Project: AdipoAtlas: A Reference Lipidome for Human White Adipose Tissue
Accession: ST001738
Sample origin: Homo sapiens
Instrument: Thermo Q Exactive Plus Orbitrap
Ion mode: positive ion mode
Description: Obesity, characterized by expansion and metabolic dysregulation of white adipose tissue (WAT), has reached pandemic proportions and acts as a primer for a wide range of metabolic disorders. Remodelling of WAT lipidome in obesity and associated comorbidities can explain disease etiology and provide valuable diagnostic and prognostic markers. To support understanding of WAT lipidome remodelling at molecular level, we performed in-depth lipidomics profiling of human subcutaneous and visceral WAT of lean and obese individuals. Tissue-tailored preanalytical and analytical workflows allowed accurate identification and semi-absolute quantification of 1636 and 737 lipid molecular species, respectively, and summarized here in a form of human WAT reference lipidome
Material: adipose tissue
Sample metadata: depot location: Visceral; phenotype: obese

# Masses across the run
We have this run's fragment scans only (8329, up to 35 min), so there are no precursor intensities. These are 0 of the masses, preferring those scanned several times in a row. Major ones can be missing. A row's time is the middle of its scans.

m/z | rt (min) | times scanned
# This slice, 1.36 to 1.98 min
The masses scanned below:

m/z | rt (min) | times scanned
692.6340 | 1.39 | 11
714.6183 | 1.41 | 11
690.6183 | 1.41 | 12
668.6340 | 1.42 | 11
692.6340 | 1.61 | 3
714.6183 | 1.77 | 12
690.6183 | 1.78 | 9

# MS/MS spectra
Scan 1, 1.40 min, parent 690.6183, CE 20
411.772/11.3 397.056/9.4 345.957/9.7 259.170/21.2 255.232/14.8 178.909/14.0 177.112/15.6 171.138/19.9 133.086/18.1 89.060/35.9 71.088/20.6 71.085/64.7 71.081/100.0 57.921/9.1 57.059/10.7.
Ion formula probably C47H80NO2+. A better scan would help confirm this. Much of the strong signal is not assigned to this ion.

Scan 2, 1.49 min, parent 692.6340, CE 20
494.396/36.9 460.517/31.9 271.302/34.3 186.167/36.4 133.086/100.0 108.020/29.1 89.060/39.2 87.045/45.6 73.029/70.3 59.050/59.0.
Ion formula probably C47H82NO2+. A better scan would help confirm this.
Peak assignments: 494.396: C33H52NO2+ | 271.302: C18H39O+ | 87.045: C4H7O2+ | 73.029: C3H5O2+ | 59.050: C3H7O+

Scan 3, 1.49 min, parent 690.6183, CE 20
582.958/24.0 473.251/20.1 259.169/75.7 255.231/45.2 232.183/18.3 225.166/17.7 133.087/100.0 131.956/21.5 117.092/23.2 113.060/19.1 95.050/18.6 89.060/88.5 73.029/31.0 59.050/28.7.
Ion formula probably C47H80NO2+. A better scan would help confirm this.
Peak assignments: 259.169: C17H23O2+ | 255.231: C16H31O2+ | 117.092: C6H13O2+ | 113.060: C6H9O2+ | 95.050: C6H7O+ | 73.029: C3H5O2+ | 59.050: C3H7O+
Possible structures for C47H76O2 [M+NH4]+ (probability): CCC=CCC=CCC=CCC=CCCCCCC(=O)OC1CCC2(C)C(=CCC3C2CCC2(C)C(C(C)CCC(C)C(C)C)CCC32)C1 (0.23) | SE 29:1/18:4, CCC=CCC=CCC=CCC=CCCCCC(=O)OC1CCC2(C)C(=CCC3C2CCC2(C)C(C(C)CCC(CC)C(C)C)CCC32)C1 (0.08) | something else (0.69)

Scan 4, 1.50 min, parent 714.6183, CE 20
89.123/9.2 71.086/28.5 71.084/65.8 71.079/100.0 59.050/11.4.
Ion formula probably C49H80NO2+. A better scan would help confirm this. Much of the strong signal is not assigned to this ion.

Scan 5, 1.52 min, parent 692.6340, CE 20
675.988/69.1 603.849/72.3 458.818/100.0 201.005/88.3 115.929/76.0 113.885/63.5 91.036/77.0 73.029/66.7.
Ion formula probably C47H82NO2+. A better scan would help confirm this. Much of the strong signal is not assigned to this ion.

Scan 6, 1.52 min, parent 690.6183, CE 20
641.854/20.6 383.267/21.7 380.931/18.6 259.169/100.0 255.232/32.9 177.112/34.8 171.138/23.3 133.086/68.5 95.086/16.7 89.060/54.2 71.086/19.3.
Ion formula probably C47H80NO2+. A better scan would help confirm this.
Peak assignments: 259.169: C17H23O2+ | 255.232: C16H31O2+ | 171.138: C10H19O2+ | 95.086: C7H11+ | 71.086: C5H11+
Possible structures for C47H76O2 [M+NH4]+ (probability): CCC=CCC=CCC=CCC=CCCCCCC(=O)OC1CCC2(C)C(=CCC3C2CCC2(C)C(C(C)CCC(C)C(C)C)CCC32)C1 (0.23) | SE 29:1/18:4, CCC=CCC=CCC=CCC=CCCCCC(=O)OC1CCC2(C)C(=CCC3C2CCC2(C)C(C(C)CCC(CC)C(C)C)CCC32)C1 (0.08) | something else (0.69)

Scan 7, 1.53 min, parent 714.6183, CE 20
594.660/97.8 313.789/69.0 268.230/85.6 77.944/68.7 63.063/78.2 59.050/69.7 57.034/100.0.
Ion formula probably C49H80NO2+. A better scan would help confirm this. Much of the strong signal is not assigned to this ion.

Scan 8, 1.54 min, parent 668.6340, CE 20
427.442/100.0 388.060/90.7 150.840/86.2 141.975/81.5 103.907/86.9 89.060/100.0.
Ion formula probably C45H82NO2+. Much of the strong signal is not assigned to this ion.

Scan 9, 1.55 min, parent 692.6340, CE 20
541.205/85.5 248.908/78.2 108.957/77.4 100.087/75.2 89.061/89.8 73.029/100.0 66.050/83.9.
Ion formula probably C47H82NO2+. A better scan would help confirm this. Much of the strong signal is not assigned to this ion.

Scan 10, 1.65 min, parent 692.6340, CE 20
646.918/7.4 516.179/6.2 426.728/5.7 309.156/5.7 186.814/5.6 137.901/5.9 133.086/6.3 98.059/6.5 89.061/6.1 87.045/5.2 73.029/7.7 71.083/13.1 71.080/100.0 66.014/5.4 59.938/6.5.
Ion formula probably C47H82NO2+. A better scan would help confirm this. Much of the strong signal is not assigned to this ion.

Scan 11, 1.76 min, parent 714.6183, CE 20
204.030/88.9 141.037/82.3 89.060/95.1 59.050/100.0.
Ion formula probably C47H81NNaO2+. This ion alone may not settle the call.
Peak assignments: 59.050: C3H7O+

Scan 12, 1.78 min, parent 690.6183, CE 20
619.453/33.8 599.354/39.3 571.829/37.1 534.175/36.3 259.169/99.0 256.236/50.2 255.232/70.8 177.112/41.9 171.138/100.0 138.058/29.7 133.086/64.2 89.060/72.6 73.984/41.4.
Ion formula probably C47H80NO2+. A better scan would help confirm this. Much of the strong signal is not assigned to this ion.

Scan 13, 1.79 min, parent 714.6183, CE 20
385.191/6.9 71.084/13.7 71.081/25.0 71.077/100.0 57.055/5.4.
Ion formula probably C47H81NNaO2+. This ion alone may not settle the call. Much of the strong signal is not assigned to this ion.

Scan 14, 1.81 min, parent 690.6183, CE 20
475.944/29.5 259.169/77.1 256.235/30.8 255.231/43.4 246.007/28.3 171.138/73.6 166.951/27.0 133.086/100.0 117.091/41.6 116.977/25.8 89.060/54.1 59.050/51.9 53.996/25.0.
Ion formula probably C47H80NO2+.
Peak assignments: 259.169: C17H23O2+ | 255.231: C16H31O2+ | 171.138: C10H19O2+ | 117.091: C6H13O2+ | 59.050: C3H7O+

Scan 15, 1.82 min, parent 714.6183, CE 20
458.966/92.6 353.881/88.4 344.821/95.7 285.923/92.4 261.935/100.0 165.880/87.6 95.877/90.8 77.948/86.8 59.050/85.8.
Ion formula probably C47H81NNaO2+. This ion alone may not settle the call. Much of the strong signal is not assigned to this ion.

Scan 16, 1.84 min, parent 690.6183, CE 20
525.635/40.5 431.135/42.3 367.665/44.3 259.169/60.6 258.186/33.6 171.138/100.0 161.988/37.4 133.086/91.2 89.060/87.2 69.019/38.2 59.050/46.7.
Ion formula probably C47H80NO2+. A better scan would help confirm this.
Peak assignments: 259.169: C17H23O2+ | 258.186: C17H24NO+ | 171.138: C10H19O2+ | 59.050: C3H7O+

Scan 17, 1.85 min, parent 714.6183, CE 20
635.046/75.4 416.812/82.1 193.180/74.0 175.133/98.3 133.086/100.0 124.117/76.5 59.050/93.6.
Ion formula probably C47H81NNaO2+. This ion alone may not settle the call.
Peak assignments: 59.050: C3H7O+

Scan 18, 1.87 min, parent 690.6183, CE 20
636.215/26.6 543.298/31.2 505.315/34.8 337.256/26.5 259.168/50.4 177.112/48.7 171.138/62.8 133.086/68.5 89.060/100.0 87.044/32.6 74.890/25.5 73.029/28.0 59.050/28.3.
Ion formula probably C47H80NO2+.
Peak assignments: 259.168: C17H23O2+ | 171.138: C10H19O2+ | 87.044: C4H7O2+ | 73.029: C3H5O2+ | 59.050: C3H7O+

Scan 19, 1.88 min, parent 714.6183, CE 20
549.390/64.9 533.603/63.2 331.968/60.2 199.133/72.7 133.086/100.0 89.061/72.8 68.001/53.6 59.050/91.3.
Ion formula probably C47H81NNaO2+. This ion alone may not settle the call.
Peak assignments: 533.603: C38H77+ | 59.050: C3H7O+

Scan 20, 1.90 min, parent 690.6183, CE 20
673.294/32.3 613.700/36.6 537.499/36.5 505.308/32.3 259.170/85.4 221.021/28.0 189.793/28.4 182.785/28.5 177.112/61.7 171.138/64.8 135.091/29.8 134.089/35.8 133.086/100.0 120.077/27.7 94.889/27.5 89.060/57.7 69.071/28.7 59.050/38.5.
Ion formula probably C47H80NO2+. A better scan would help confirm this. Much of the strong signal is not assigned to this ion.

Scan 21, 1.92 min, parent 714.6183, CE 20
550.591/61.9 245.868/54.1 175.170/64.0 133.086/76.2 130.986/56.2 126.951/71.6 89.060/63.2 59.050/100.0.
Ion formula probably C47H81NNaO2+. This ion alone may not settle the call.
Peak assignments: 550.591: C37H76NO+ | 175.170: C10H23O2+ | 59.050: C3H7O+

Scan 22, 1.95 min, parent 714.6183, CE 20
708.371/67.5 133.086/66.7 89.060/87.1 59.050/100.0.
Ion formula probably C47H81NNaO2+. This ion alone may not settle the call.
Peak assignments: 59.050: C3H7O+

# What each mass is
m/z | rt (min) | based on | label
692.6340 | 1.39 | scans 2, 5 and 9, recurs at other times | tentatively C47H82NO2+ (perhaps background, or a peak's tail)
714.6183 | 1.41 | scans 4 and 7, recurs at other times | tentatively C49H80NO2+ (the spectrum may be mixed) (perhaps background, or a peak's tail)
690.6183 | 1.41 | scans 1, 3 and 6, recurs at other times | tentatively C47H80NO2+ (the spectrum may be mixed) (perhaps background, or a peak's tail)
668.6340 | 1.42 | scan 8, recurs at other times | tentatively C45H82NO2+ (the spectrum may be mixed) (perhaps background, or a peak's tail)
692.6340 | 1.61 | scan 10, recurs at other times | tentatively C47H82NO2+ (the spectrum may be mixed) (perhaps background, or a peak's tail)
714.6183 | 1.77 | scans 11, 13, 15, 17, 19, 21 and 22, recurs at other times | tentatively C47H81NNaO2+ (perhaps background, or a peak's tail)
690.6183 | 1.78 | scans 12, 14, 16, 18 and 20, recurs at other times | tentatively C47H80NO2+ (the spectrum may be mixed) (perhaps background, or a peak's tail)